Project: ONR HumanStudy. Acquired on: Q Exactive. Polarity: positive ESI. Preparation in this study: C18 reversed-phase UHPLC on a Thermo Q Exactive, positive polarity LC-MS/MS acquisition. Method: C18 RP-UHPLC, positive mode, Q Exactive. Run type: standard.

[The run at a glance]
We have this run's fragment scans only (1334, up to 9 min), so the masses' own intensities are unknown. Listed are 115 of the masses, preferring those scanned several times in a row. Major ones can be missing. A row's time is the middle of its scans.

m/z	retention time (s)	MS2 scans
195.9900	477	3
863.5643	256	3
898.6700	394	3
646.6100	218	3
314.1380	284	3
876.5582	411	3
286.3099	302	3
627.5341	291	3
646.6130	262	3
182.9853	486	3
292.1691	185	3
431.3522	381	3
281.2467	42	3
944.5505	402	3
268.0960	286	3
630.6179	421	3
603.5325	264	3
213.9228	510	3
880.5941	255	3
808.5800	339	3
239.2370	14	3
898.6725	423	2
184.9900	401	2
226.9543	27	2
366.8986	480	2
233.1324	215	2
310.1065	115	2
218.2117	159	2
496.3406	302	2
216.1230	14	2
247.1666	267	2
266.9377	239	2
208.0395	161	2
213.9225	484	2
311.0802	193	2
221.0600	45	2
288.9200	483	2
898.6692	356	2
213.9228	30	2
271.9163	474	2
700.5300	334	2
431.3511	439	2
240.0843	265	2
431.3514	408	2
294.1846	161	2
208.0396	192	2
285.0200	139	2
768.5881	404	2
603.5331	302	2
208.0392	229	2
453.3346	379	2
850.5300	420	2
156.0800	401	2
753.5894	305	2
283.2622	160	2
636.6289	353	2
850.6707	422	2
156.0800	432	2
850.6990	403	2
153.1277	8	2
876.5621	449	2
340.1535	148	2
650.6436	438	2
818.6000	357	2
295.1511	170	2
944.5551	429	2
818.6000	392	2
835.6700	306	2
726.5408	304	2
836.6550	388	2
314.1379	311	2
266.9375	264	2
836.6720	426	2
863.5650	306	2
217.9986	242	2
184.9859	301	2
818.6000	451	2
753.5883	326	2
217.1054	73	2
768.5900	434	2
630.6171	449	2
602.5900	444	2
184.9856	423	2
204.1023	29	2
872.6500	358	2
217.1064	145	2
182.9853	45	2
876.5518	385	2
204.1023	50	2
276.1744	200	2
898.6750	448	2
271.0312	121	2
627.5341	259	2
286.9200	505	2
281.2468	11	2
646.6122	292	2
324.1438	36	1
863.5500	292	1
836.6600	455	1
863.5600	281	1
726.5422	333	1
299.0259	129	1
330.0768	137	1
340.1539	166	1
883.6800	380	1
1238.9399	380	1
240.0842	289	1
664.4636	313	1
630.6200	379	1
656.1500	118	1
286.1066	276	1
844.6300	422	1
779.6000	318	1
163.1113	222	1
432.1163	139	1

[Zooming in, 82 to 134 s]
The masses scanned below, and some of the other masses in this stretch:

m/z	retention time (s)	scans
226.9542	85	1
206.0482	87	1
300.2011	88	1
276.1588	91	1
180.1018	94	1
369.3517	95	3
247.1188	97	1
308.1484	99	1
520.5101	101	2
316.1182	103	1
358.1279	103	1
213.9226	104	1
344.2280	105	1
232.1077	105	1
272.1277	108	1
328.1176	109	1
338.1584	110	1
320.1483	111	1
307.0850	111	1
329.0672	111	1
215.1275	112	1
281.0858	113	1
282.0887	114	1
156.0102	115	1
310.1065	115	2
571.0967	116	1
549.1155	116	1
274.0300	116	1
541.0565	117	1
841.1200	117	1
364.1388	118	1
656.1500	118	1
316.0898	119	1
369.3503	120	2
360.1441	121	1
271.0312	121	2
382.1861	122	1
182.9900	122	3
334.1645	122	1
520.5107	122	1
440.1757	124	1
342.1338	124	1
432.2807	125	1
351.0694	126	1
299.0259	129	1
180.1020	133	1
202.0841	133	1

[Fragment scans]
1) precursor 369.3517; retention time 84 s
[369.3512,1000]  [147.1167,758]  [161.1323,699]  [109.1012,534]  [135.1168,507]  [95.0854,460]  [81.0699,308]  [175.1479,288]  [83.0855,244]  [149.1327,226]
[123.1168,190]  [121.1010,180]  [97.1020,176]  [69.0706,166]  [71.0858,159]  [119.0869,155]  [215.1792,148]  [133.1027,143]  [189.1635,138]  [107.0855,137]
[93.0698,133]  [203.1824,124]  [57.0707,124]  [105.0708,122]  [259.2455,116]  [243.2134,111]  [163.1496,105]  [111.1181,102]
The ion is C27H45+. (p = 1.00). Likely class: Steroids and steroid derivatives.
Peaks:
- 57.0707 C4H9+
- 69.0706 C5H9+
- 71.0858 C5H11+
- 81.0699 C6H9+
- 83.0855 C6H11+
- 93.0698 C7H9+
- 95.0854 C7H11+
- 97.1020 C7H13+
- 105.0708 C8H9+
- 107.0855 C8H11+
- 109.1012 C8H13+
- 111.1181 C8H15+
- 119.0869 C9H11+
- 121.1010 C9H13+
- 123.1168 C9H15+
- 133.1027 C10H13+
- 135.1168 C10H15+
- 147.1167 C11H15+
- 149.1327 C11H17+
- 161.1323 C12H17+
- 163.1496 C12H19+
- 175.1479 C13H19+ (loss of C14H26)
- 189.1635 C14H21+ (loss of C13H24)
- 215.1792 C16H23+ (loss of C11H22)
- 369.3512 C27H45+ precursor

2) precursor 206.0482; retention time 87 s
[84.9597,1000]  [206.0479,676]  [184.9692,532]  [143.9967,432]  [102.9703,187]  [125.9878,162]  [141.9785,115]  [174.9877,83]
Ion formula probably C7H12NO4S+. This scan alone may not settle the call. Much of the strong signal is not assigned to this ion.

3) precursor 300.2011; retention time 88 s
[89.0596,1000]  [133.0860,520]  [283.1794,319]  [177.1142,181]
Hexaethylene glycol, OCCOCCOCCOCCOCCOCCO; C12H26O7, [M+NH4]+. No standard was run. (p = 0.93). Likely class: Organooxygen compounds.
Peaks:
- 89.0596 C4H9O2+ from *CCOCCO
- 133.0860 C6H13O3+ from *CCOCCOCCO
Chance of each structure for C12H26O7 [M+NH4]+:
- Hexaethylene glycol, OCCOCCOCCOCCOCCOCCO (0.93)
- other (0.07)

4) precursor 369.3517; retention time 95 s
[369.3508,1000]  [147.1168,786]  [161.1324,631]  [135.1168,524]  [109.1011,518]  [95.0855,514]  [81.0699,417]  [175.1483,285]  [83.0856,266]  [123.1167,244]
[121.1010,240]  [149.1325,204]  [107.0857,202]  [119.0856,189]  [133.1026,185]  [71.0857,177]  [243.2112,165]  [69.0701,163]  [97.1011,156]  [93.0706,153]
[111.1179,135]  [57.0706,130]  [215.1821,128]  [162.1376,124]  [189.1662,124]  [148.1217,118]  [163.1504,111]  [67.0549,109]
The ion is C27H45+. (p = 1.00). Likely class: Steroids and steroid derivatives.
Peaks:
- 57.0706 C4H9+
- 67.0549 C5H7+
- 69.0701 C5H9+
- 71.0857 C5H11+
- 81.0699 C6H9+
- 83.0856 C6H11+
- 93.0706 C7H9+
- 95.0855 C7H11+
- 97.1011 C7H13+
- 107.0857 C8H11+
- 109.1011 C8H13+
- 111.1179 C8H15+
- 119.0856 C9H11+
- 121.1010 C9H13+
- 123.1167 C9H15+
- 133.1026 C10H13+
- 135.1168 C10H15+
- 147.1168 C11H15+
- 149.1325 C11H17+
- 161.1324 C12H17+
- 175.1483 C13H19+ (loss of C14H26)
- 243.2112 C18H27+ (loss of C9H18)
- 369.3508 C27H45+ precursor

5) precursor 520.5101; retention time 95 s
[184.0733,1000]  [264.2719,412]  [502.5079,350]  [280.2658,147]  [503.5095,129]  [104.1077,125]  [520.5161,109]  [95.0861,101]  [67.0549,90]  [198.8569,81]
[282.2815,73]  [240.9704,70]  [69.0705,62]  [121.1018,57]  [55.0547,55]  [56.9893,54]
Fragments are those of a ceramide. Mass fits Cer 18:1;O2/16:0, C34H67NO3, as [M+H-H2O]+.
Peaks:
- 55.0547 C4H7+
- 67.0549 C5H7+
- 69.0705 C5H9+
- 95.0861 C7H11+
- 121.1018 C9H13+
- 280.2658 C18H34NO+
- 282.2815 C18H36NO+

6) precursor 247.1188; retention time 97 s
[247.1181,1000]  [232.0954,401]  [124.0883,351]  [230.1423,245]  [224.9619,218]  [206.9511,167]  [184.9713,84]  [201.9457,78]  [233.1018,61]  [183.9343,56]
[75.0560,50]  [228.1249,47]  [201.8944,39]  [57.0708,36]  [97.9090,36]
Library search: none. Formula: undetermined. Low-mass fragments fit 75.0560 C2H7N2O+, 57.0708 C4H9+.

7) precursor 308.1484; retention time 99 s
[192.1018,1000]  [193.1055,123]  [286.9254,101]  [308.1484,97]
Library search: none. Ranked ion formulas (unconfirmed): C16H22NO5+ 0.59.

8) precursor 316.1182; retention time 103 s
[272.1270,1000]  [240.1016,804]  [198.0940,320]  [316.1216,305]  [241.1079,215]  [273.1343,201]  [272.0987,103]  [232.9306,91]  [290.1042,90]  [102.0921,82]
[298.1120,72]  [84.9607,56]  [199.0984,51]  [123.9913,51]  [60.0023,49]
Ion formula probably C17H18NO5+. (p = 0.52).
Peaks:
- 102.0921 C5H12NO+
- 240.1016 C15H14NO2+ (loss of C2H4O3)
- 272.1270 C16H18NO3+ (loss of CO2)
- 290.1042 C15H16NO5+ (loss of C2H2)
- 316.1216 C17H18NO5+ precursor

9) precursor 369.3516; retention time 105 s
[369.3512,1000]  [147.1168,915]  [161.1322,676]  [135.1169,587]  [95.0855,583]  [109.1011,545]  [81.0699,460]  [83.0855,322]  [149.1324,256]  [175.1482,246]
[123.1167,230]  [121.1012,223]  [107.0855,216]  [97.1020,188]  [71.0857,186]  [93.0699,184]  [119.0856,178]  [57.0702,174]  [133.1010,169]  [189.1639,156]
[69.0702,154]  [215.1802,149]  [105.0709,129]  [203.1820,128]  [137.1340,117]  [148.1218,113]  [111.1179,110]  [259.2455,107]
The ion is C27H45+. (p = 1.00). Likely class: Steroids and steroid derivatives.
Peaks:
- 57.0702 C4H9+
- 69.0702 C5H9+
- 71.0857 C5H11+
- 81.0699 C6H9+
- 83.0855 C6H11+
- 93.0699 C7H9+
- 95.0855 C7H11+
- 97.1020 C7H13+
- 105.0709 C8H9+
- 107.0855 C8H11+
- 109.1011 C8H13+
- 111.1179 C8H15+
- 119.0856 C9H11+
- 121.1012 C9H13+
- 123.1167 C9H15+
- 133.1010 C10H13+
- 135.1169 C10H15+
- 137.1340 C10H17+
- 147.1168 C11H15+
- 149.1324 C11H17+
- 161.1322 C12H17+
- 175.1482 C13H19+ (loss of C14H26)
- 189.1639 C14H21+ (loss of C13H24)
- 215.1802 C16H23+ (loss of C11H22)
- 369.3512 C27H45+ precursor

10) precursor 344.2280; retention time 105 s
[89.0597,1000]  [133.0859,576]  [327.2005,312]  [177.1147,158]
heptaethylene glycol, OCCOCCOCCOCCOCCOCCOCCO; C14H30O8, [M+NH4]+. No standard was run. (p = 0.96). Likely class: Organooxygen compounds.
Peaks:
- 89.0597 C4H9O2+ from *CCOCCO
- 133.0859 C6H13O3+ from *CCOCCOCCO
- 327.2005 C14H31O8+ (loss of NH3)
Chance of each structure for C14H30O8 [M+NH4]+:
- heptaethylene glycol, OCCOCCOCCOCCOCCOCCOCCO (0.96)
- other (0.04)

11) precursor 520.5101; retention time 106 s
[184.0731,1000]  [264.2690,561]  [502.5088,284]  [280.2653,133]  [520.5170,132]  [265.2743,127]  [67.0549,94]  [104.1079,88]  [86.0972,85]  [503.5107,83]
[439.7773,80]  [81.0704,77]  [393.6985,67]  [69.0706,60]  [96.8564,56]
Cer 18:1;O2/16:0, C34H67NO3, [M+H-H2O]+; ceramide by its class-specific fragments. Double-bond positions are not determined.
Peaks:
- 67.0549 C5H7+
- 69.0706 C5H9+
- 81.0704 C6H9+
- 264.2690 C18H34N+
- 280.2653 C18H34NO+

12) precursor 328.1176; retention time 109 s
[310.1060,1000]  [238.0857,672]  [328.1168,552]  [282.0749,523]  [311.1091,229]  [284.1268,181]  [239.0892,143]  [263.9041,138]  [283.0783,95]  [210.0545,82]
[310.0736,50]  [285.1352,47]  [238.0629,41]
Ion C18H18NO5+, likely [M+H]+ of C18H17NO5; structure open. (p = 0.97).
Peaks:
- 210.0545 C13H8NO2+ (loss of C5H10O3)
- 238.0857 C15H12NO2+ (loss of C3H6O3)
- 282.0749 C16H12NO4+ (loss of C2H6O)
- 284.1268 C17H18NO3+ (loss of CO2)
- 310.1060 C18H16NO4+ (loss of H2O)
- 328.1168 C18H18NO5+ precursor

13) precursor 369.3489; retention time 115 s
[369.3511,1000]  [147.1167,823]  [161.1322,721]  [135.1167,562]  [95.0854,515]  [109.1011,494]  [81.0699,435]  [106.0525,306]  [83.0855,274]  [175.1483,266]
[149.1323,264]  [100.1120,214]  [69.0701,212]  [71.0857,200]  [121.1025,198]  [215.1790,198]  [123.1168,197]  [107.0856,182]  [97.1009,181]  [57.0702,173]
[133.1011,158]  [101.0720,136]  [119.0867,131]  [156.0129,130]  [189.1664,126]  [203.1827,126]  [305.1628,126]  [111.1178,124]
The ion is C27H45+. (p = 1.00). Likely class: Steroids and steroid derivatives.
Peaks:
- 57.0702 C4H9+
- 69.0701 C5H9+
- 71.0857 C5H11+
- 81.0699 C6H9+
- 83.0855 C6H11+
- 95.0854 C7H11+
- 97.1009 C7H13+
- 107.0856 C8H11+
- 109.1011 C8H13+
- 111.1178 C8H15+
- 119.0867 C9H11+
- 121.1025 C9H13+
- 123.1168 C9H15+
- 133.1011 C10H13+
- 135.1167 C10H15+
- 147.1167 C11H15+
- 149.1323 C11H17+
- 161.1322 C12H17+
- 175.1483 C13H19+ (loss of C14H26)
- 215.1790 C16H23+ (loss of C11H22)
- 369.3511 C27H45+ precursor

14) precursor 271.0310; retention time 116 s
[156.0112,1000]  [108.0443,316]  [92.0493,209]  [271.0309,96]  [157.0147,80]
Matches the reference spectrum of sulfamethizole. Formula C9H10N4O2S2, ion [M+H]+, structure Cc1nnc(NS(=O)(=O)c2ccc(N)cc2)s1. Stereochemistry is not determined. Compound class: Benzene and substituted derivatives.
Peaks:
- 92.0493 C6H6N+ from *c1ccc(N)cc1
- 108.0443 C6H6NO+ (loss of C3H5N3OS2)
- 156.0112 C6H6NO2S+ from *S(=O)(=O)c1ccc(N)cc1
- 271.0309 C9H11N4O2S2+ precursor

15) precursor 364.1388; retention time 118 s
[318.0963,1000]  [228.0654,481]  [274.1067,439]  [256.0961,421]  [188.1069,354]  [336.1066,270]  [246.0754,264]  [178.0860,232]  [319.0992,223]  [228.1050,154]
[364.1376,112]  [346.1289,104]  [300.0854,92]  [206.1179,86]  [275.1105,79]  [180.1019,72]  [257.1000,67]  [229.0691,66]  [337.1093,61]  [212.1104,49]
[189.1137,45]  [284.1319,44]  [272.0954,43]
Ion C18H22NO7+, likely [M+H]+ of C18H21NO7; structure open. (p = 0.94).
Peaks:
- 178.0860 C10H12NO2+ (loss of C8H10O5)
- 180.1019 C10H14NO2+ (loss of C8H8O5)
- 188.1069 C12H14NO+ (loss of C6H8O6)
- 189.1137 C9H17O4+ (loss of C9H5NO3)
- 206.1179 C12H16NO2+ (loss of C6H6O5)
- 228.0654 C13H10NO3+ (loss of C5H12O4)
- 246.0754 C13H12NO4+ (loss of C5H10O3)
- 256.0961 C15H14NO3+ (loss of C3H8O4)
- 274.1067 C15H16NO4+ (loss of C3H6O3)
- 300.0854 C16H14NO5+
- 318.0963 C16H16NO6+ (loss of C2H6O)
- 336.1066 C16H18NO7+ (loss of C2H4)
- 346.1289 C18H20NO6+ (loss of H2O)
- 364.1376 C18H22NO7+ precursor

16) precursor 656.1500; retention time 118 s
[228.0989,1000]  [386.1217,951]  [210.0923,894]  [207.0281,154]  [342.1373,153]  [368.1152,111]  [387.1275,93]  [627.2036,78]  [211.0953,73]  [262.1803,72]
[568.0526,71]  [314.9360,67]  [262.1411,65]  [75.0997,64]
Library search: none. Ranked ion formulas (unconfirmed): C27H30NO18+ 0.19.

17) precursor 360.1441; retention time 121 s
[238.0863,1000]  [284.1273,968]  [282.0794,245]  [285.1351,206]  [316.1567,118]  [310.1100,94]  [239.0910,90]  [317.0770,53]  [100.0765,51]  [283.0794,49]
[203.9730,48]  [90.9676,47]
Ion C19H22NO6+, likely [M+H]+ of C19H21NO6; structure open. (p = 0.97).
Peaks:
- 100.0765 C5H10NO+
- 238.0863 C15H12NO2+ (loss of C4H10O4)
- 284.1273 C17H18NO3+ (loss of C2H4O3)
- 310.1100 C18H16NO4+
- 316.1567 C18H22NO4+ (loss of CO2)

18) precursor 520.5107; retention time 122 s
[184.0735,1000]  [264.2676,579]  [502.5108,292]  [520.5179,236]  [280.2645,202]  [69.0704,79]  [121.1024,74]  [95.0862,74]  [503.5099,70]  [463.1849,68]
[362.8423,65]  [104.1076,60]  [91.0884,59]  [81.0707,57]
Fragments are those of a ceramide. Mass fits Cer 18:1;O2/16:0, C34H67NO3, as [M+H-H2O]+. Double-bond positions are not determined.
Peaks:
- 69.0704 C5H9+
- 81.0707 C6H9+
- 95.0862 C7H11+
- 121.1024 C9H13+
- 264.2676 C18H34N+
- 280.2645 C18H34NO+

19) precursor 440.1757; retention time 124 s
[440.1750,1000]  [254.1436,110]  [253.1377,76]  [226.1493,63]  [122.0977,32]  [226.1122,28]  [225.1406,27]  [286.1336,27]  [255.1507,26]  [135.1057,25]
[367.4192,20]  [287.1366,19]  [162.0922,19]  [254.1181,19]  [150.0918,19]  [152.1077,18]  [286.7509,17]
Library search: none. Formula: undetermined. Low-mass fragments fit 122.0977 C8H12N+.

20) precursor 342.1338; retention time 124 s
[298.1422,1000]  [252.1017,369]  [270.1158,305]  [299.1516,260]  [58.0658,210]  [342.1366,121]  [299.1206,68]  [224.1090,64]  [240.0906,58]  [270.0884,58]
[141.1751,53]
The ion is C19H20NO5+. This ion alone may not settle the call. (p = 0.95).
Peaks:
- 58.0658 C3H8N+
- 224.1090 C15H14NO+ (loss of C4H6O4)
- 252.1017 C16H14NO2+ (loss of C3H6O3)
- 298.1422 C18H20NO3+ (loss of CO2)
- 342.1366 C19H20NO5+ precursor

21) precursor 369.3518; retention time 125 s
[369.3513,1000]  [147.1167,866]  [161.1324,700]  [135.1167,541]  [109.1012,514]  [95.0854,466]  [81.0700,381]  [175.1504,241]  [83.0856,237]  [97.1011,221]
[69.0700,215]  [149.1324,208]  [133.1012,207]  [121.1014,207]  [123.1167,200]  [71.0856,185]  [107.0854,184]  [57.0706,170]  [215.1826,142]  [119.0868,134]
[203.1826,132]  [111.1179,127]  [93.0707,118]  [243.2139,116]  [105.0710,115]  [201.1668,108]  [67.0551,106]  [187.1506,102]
The ion is C27H45+. (p = 1.00). Likely class: Steroids and steroid derivatives.
Peaks:
- 57.0706 C4H9+
- 67.0551 C5H7+
- 69.0700 C5H9+
- 71.0856 C5H11+
- 81.0700 C6H9+
- 83.0856 C6H11+
- 93.0707 C7H9+
- 95.0854 C7H11+
- 97.1011 C7H13+
- 105.0710 C8H9+
- 107.0854 C8H11+
- 109.1012 C8H13+
- 111.1179 C8H15+
- 119.0868 C9H11+
- 121.1014 C9H13+
- 123.1167 C9H15+
- 133.1012 C10H13+
- 135.1167 C10H15+
- 147.1167 C11H15+
- 149.1324 C11H17+
- 161.1324 C12H17+
- 369.3513 C27H45+ precursor

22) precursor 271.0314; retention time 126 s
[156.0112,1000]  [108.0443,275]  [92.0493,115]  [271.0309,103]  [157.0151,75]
Level 2: sulfamethizole | C9H10N4O2S2 | [M+H]+ | c1cc(N)ccc1S(=O)(=O)Nc1nnc(C)s1. Belongs to Benzenoids / Benzene and substituted derivatives.
Peaks:
- 92.0493 C6H6N+ from *c1ccc(N)cc1
- 108.0443 C6H6NO+ (loss of C3H5N3OS2)
- 156.0112 C6H6NO2S+ from *S(=O)(=O)c1ccc(N)cc1
- 271.0309 C9H11N4O2S2+ precursor

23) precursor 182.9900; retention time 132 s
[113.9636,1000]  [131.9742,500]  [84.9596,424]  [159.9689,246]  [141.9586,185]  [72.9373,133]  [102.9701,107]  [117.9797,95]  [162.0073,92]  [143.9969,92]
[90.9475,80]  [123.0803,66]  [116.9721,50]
Likely inorganic or metal-containing ion. (p = 0.80)

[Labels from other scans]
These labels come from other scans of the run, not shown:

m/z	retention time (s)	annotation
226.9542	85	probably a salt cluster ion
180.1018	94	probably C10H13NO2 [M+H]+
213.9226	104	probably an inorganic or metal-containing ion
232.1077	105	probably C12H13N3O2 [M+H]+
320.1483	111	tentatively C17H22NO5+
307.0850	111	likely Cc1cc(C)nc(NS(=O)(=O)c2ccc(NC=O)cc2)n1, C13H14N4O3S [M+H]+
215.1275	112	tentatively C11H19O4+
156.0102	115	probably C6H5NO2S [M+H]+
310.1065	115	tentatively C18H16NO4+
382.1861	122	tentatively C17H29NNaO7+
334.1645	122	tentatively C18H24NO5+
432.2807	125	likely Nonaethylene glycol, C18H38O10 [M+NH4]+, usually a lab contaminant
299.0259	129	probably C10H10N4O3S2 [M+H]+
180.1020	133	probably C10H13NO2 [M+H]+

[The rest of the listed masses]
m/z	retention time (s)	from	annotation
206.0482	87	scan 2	tentatively C7H12NO4S+ (the spectrum may be mixed)
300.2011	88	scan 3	Hexaethylene glycol, C12H26O7 [M+NH4]+, usually a lab contaminant
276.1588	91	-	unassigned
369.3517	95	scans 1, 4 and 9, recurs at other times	C27H45+ (perhaps background, or a peak's tail)
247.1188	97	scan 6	unassigned
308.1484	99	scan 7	unassigned
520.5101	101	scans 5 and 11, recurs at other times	Cer 18:1;O2/16:0, C34H67NO3 [M+H-H2O]+ (perhaps background, or a peak's tail)
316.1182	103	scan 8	tentatively C17H18NO5+
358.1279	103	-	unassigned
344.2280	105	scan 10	heptaethylene glycol, C14H30O8 [M+NH4]+, usually a lab contaminant
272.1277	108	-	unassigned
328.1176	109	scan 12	probably C18H17NO5 [M+H]+
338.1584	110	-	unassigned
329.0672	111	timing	probably [M+Na]+ of the molecule that gives 307.0850 (likely Cc1cc(C)nc(NS(=O)(=O)c2ccc(NC=O)cc2)n1)
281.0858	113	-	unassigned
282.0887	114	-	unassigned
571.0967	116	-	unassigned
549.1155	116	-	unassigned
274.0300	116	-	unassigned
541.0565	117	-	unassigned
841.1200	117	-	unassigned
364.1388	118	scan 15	probably C18H21NO7 [M+H]+
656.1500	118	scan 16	unassigned
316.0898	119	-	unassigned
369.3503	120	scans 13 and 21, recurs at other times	C27H45+ (perhaps background, or a peak's tail)
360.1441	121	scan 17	probably C19H21NO6 [M+H]+
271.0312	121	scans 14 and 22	putatively sulfamethizole, C9H10N4O2S2 [M+H]+, often an added standard
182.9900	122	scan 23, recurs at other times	probably an inorganic or metal-containing ion (perhaps background, or a peak's tail)
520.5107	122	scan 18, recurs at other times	Cer 18:1;O2/16:0, C34H67NO3 [M+H-H2O]+ (perhaps background, or a peak's tail)
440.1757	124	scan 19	unassigned
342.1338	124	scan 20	probably C19H20NO5+
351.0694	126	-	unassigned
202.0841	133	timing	probably [M+Na]+ of the molecule that gives 180.1020 (C10H13NO2)

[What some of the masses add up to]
- At 111 s, 2 masses probably come from one molecule, likely Cc1cc(C)nc(NS(=O)(=O)c2ccc(NC=O)cc2)n1 (C13H14N4O3S): 307.0850 [M+H]+ and 329.0672 [M+Na]+.
- At 133 s, 2 masses probably come from one molecule, C10H13NO2: 180.1020 [M+H]+ and 202.0841 [M+Na]+.